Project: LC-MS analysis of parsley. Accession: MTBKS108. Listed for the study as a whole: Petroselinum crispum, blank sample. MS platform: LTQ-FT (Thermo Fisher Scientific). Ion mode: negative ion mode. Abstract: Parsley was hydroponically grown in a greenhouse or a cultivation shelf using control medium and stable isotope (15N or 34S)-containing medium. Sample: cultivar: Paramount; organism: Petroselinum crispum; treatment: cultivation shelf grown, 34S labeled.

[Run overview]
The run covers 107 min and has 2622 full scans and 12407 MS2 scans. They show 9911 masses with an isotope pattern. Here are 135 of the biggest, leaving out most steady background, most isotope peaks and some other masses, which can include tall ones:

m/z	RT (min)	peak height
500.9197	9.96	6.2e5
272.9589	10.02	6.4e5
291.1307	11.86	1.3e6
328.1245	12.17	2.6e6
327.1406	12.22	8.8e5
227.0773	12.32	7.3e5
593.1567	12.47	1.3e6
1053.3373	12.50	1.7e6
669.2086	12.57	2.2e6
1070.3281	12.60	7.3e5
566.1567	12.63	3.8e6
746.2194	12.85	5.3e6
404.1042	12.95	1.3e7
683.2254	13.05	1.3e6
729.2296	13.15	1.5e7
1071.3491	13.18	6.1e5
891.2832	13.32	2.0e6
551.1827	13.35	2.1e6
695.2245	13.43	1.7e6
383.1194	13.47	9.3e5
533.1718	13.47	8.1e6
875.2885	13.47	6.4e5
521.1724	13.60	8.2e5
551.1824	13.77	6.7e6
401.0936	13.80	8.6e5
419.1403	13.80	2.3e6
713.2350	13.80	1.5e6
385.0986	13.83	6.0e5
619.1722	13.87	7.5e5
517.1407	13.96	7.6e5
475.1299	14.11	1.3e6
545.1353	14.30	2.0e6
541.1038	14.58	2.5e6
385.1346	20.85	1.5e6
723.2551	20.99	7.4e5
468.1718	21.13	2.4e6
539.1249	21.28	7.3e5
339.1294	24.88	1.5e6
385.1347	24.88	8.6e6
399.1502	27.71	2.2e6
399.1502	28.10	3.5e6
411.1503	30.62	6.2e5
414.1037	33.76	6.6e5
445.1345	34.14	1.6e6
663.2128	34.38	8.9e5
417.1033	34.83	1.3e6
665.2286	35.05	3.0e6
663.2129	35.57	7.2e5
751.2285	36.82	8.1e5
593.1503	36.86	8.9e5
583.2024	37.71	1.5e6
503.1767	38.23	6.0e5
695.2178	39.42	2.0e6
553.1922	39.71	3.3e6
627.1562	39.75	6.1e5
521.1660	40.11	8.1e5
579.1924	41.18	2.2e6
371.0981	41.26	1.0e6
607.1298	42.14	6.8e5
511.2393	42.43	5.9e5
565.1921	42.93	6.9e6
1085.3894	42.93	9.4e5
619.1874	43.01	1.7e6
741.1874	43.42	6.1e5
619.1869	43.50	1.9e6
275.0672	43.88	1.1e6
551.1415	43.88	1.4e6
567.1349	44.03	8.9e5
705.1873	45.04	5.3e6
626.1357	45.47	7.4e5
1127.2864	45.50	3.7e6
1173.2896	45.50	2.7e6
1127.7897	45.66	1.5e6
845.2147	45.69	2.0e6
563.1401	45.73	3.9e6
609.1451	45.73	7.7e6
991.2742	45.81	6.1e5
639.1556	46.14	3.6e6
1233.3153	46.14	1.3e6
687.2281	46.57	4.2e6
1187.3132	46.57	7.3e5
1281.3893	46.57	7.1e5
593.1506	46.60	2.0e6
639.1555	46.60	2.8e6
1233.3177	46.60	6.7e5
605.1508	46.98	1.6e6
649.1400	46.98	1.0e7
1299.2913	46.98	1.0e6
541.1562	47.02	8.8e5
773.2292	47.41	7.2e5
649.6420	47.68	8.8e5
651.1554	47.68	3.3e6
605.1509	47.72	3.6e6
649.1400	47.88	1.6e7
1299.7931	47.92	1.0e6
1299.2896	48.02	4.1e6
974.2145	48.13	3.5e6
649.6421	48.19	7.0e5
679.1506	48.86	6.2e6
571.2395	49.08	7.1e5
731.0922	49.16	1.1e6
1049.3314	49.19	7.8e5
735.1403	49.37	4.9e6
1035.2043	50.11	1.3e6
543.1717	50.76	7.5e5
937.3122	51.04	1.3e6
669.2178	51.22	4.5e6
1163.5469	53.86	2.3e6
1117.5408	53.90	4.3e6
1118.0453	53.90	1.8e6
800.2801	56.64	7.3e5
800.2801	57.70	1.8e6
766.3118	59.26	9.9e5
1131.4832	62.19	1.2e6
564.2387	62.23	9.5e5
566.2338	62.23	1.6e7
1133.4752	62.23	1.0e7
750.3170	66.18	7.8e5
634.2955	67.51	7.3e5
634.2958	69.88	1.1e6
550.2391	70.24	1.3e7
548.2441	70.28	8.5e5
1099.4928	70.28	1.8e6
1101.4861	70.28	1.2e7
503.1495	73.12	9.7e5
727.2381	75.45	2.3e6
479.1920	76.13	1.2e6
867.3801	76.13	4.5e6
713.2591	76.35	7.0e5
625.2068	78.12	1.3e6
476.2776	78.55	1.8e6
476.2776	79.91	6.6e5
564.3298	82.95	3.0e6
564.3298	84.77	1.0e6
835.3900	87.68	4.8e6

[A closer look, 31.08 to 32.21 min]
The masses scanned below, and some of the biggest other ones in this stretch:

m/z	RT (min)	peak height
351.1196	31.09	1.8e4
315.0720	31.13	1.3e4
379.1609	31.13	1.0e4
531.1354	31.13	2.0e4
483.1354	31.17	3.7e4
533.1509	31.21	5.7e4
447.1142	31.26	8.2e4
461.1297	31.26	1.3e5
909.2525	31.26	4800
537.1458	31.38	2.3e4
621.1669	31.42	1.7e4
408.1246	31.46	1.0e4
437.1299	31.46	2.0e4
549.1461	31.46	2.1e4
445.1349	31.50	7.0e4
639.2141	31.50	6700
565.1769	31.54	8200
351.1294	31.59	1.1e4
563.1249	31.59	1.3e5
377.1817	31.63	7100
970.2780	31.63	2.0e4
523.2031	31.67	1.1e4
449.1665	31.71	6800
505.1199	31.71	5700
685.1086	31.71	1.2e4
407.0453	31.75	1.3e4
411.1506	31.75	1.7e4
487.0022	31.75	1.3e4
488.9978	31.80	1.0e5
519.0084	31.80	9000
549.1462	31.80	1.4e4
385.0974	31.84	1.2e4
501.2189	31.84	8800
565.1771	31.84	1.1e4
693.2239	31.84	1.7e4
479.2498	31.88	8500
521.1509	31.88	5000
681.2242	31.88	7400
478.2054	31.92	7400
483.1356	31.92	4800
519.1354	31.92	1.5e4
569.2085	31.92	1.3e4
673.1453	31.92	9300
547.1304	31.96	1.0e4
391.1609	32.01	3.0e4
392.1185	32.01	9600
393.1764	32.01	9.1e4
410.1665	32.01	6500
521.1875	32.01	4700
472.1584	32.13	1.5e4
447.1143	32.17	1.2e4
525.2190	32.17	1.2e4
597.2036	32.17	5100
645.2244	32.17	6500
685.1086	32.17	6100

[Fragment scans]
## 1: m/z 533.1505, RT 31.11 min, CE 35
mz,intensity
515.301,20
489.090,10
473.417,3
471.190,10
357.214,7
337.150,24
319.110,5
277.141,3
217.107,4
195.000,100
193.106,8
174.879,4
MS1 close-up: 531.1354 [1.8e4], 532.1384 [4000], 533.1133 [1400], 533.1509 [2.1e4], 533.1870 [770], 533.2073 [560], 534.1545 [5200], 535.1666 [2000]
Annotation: The ion is C22H29O15-. This scan alone may not settle the call.

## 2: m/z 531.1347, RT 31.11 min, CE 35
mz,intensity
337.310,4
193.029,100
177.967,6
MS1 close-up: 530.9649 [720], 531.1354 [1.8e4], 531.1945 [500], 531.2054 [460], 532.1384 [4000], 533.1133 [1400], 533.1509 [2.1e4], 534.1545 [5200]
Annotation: Ranked ion formulas (unconfirmed): C15H32O18P-, score 0.68; C26H29O8P2-, score 0.32.

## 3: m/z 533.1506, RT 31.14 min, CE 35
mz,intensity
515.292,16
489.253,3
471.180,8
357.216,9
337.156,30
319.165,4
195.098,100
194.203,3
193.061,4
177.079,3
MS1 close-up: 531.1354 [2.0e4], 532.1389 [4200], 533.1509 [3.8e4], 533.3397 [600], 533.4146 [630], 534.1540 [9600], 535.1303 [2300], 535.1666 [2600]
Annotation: The ion is C22H29O15-. This scan alone may not settle the call. Some main peaks are unassigned, so the spectrum may be mixed.

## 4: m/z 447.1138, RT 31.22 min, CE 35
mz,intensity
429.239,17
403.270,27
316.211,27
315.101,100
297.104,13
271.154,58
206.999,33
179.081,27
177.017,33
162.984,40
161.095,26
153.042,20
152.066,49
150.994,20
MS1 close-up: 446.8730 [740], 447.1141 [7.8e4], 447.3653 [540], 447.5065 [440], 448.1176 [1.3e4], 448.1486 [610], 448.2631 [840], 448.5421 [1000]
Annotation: The ion is C18H23O13-. This scan alone may not settle the call. Some main peaks are unassigned, so the spectrum may be mixed.

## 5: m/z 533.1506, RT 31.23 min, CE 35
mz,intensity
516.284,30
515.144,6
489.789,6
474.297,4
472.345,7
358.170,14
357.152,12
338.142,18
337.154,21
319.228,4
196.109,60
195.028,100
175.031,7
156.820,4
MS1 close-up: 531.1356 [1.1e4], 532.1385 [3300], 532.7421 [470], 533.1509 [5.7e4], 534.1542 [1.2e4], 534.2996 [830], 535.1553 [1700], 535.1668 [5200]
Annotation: The ion is C22H29O15-. This scan alone may not settle the call. Some main peaks are unassigned, so the spectrum may be mixed.

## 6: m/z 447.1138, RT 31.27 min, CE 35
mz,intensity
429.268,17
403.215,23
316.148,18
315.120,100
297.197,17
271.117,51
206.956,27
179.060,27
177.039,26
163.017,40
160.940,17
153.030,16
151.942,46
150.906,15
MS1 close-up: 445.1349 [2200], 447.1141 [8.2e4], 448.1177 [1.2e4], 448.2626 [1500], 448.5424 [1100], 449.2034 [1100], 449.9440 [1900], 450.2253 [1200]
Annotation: The ion is C18H23O13-. This scan alone may not settle the call. Some main peaks are unassigned, so the spectrum may be mixed.

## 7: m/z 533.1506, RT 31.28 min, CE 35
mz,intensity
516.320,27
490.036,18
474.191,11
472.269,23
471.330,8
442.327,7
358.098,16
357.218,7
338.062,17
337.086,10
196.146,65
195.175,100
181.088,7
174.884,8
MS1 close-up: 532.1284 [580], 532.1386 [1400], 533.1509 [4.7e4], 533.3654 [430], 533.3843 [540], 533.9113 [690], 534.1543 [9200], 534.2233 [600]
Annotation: The ion is C22H29O15-. This scan alone may not settle the call.

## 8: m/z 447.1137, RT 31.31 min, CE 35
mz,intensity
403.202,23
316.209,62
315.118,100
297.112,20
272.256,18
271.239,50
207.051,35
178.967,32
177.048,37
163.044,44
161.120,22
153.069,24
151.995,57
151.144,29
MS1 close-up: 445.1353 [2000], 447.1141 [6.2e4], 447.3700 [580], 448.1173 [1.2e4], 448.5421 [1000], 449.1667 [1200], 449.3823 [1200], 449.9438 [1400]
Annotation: The ion is C18H23O13-. This scan alone may not settle the call. Some main peaks are unassigned, so the spectrum may be mixed.

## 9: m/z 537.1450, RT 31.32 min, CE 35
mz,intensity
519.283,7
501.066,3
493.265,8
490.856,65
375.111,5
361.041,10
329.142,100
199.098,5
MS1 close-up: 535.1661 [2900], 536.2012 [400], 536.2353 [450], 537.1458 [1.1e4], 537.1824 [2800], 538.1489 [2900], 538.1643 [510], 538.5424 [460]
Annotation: Best ion formula, uncertain: C21H29O16-. This scan alone may not settle the call.

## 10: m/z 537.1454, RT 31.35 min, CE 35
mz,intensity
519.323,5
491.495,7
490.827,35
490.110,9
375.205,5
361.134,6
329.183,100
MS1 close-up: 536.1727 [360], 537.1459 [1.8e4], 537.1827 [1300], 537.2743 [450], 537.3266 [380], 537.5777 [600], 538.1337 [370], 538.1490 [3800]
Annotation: Best ion formula, uncertain: C21H29O16-. This scan alone may not settle the call. Some main peaks are unassigned, so the spectrum may be mixed.

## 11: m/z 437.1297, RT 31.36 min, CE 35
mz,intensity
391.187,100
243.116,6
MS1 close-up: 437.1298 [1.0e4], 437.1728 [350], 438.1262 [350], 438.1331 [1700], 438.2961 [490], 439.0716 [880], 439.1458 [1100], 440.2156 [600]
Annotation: Best ion formula, uncertain: C17H25O13-. This scan alone may not settle the call. Some main peaks are unassigned, so the spectrum may be mixed.

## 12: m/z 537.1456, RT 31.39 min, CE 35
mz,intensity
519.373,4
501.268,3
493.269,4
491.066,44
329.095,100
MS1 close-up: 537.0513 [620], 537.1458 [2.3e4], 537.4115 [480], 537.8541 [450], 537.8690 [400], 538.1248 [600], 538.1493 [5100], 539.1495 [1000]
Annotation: Best ion formula, uncertain: C21H29O16-. This scan alone may not settle the call.

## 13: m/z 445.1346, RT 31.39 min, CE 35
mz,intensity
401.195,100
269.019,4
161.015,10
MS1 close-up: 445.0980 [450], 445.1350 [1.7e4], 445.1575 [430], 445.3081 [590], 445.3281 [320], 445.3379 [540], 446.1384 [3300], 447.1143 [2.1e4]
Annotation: Best ion formula, uncertain: C19H25O12-. This scan alone may not settle the call. Some main peaks are unassigned, so the spectrum may be mixed.

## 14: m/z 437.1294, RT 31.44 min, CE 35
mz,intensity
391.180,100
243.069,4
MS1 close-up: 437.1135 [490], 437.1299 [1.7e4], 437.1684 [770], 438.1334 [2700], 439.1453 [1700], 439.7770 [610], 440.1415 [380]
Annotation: Best ion formula, uncertain: C17H25O13-. This scan alone may not settle the call. Some main peaks are unassigned, so the spectrum may be mixed.

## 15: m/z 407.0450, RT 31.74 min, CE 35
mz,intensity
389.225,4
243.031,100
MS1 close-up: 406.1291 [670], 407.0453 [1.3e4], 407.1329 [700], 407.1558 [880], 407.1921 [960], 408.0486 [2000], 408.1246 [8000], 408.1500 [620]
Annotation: Ranked ion formulas (unconfirmed): C14H15O14-, score 0.35.

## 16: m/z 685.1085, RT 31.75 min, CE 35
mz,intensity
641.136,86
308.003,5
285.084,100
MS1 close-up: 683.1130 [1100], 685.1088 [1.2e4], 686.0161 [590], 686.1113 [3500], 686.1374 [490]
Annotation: Ranked ion formulas (unconfirmed): C28H29O18S-, score 0.10.

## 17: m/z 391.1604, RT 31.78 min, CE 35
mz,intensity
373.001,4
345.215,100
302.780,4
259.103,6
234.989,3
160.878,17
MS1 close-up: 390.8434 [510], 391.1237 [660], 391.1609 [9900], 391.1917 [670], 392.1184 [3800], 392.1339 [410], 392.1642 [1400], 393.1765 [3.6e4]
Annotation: Best ion formula, uncertain: C17H27O10-. This scan alone may not settle the call. Some main peaks are unassigned, so the spectrum may be mixed.

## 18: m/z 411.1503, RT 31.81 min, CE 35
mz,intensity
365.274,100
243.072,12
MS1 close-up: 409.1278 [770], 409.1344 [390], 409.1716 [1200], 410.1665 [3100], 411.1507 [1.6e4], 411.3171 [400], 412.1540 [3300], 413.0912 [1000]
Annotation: Best ion formula, uncertain: C16H27O12-. This scan alone may not settle the call. Some main peaks are unassigned, so the spectrum may be mixed.

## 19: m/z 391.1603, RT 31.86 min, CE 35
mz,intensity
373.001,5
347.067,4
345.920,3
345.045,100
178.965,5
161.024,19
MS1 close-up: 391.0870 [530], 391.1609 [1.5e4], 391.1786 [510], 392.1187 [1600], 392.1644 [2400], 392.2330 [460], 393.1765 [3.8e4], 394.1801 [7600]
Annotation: Best ion formula, uncertain: C17H27O10-. This scan alone may not settle the call. Some main peaks are unassigned, so the spectrum may be mixed.

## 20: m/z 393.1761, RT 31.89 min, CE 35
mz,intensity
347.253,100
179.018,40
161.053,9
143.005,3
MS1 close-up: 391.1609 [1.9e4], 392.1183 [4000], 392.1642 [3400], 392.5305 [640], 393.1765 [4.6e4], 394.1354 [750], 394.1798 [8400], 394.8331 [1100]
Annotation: The ion is C17H29O10-. This scan alone may not settle the call. Some main peaks are unassigned, so the spectrum may be mixed.

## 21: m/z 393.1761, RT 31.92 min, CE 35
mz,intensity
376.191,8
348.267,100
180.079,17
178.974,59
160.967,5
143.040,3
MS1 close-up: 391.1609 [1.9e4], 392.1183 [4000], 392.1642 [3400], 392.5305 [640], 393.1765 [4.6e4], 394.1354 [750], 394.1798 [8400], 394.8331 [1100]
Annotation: Best ion formula, uncertain: C17H29O10-. This scan alone may not settle the call. Some main peaks are unassigned, so the spectrum may be mixed.

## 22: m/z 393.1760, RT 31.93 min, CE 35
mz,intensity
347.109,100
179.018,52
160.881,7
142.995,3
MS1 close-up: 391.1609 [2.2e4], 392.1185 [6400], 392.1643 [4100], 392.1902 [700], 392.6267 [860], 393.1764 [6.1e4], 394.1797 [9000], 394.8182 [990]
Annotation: The ion is C17H29O10-. This scan alone may not settle the call. Some main peaks are unassigned, so the spectrum may be mixed.

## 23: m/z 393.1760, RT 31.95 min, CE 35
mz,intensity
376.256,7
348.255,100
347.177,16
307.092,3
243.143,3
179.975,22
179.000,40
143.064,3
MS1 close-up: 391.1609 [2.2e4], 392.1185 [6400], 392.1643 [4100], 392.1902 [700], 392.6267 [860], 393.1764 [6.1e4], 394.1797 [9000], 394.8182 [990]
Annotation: The ion is C17H29O10-. This scan alone may not settle the call. Some main peaks are unassigned, so the spectrum may be mixed.

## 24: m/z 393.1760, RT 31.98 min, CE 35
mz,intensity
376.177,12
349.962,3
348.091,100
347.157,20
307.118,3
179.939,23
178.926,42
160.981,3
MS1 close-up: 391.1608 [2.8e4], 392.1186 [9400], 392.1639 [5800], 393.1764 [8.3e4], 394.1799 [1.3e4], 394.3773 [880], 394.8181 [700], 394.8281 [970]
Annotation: The ion is C17H29O10-. This scan alone may not settle the call. Some main peaks are unassigned, so the spectrum may be mixed.

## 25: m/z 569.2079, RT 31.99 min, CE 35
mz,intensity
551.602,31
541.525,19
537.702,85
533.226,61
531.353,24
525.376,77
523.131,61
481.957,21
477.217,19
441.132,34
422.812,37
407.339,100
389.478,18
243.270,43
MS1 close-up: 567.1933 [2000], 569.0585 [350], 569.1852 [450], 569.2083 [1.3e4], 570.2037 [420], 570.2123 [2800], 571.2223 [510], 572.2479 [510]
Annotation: Best ion formula, uncertain: C23H37O16-. Some main peaks are unassigned, so the spectrum may be mixed.

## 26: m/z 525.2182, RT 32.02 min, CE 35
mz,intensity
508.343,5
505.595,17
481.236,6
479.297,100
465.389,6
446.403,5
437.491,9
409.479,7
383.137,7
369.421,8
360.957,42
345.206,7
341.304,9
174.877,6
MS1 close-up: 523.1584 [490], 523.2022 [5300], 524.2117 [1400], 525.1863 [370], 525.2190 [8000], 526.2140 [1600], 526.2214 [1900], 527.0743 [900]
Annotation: Best ion formula, uncertain: C22H37O14-. This scan alone may not settle the call. Some main peaks are unassigned, so the spectrum may be mixed.

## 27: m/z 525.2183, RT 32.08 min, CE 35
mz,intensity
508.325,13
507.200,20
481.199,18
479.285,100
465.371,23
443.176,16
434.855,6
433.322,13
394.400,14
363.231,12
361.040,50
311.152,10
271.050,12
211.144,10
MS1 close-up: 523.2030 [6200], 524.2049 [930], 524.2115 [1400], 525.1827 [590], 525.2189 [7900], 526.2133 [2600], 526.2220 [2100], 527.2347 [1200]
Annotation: Best ion formula, uncertain: C22H37O14-. This scan alone may not settle the call. Some main peaks are unassigned, so the spectrum may be mixed.

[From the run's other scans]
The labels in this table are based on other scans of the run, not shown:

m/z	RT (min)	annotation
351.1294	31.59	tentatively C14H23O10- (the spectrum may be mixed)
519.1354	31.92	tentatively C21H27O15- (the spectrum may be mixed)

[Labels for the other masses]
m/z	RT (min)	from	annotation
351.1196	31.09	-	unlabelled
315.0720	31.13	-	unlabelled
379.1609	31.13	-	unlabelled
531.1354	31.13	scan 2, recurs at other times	unlabelled (perhaps background, or a peak's tail)
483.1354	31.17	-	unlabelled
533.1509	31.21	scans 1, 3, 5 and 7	probably C22H29O15-
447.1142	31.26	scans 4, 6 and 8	probably C18H23O13- (the spectrum may be mixed)
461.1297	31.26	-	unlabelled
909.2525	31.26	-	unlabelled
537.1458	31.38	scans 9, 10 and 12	tentatively C21H29O16-
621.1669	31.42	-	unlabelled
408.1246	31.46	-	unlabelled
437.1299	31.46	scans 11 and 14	tentatively C17H25O13- (the spectrum may be mixed)
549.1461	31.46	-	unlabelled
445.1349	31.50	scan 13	tentatively C19H25O12- (the spectrum may be mixed)
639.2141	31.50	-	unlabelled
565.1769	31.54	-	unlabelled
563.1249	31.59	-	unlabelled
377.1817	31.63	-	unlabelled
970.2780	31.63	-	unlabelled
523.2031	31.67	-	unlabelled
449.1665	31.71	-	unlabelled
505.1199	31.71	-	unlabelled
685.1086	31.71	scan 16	unlabelled
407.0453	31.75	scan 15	unlabelled
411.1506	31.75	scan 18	tentatively C16H27O12- (the spectrum may be mixed)
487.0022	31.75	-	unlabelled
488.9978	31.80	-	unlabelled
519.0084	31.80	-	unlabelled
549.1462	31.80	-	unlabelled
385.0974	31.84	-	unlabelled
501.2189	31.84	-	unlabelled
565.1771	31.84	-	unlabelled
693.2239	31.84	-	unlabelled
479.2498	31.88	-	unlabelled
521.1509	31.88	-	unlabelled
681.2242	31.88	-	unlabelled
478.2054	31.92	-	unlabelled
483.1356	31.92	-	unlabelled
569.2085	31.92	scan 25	tentatively C23H37O16- (the spectrum may be mixed)
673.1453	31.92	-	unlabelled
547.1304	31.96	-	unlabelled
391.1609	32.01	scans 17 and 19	tentatively C17H27O10- (the spectrum may be mixed)
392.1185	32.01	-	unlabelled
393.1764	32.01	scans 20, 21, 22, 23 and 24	probably C17H29O10- (the spectrum may be mixed)
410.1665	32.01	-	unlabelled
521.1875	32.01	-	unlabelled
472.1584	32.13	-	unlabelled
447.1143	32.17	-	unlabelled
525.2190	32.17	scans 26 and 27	tentatively C22H37O14- (the spectrum may be mixed)
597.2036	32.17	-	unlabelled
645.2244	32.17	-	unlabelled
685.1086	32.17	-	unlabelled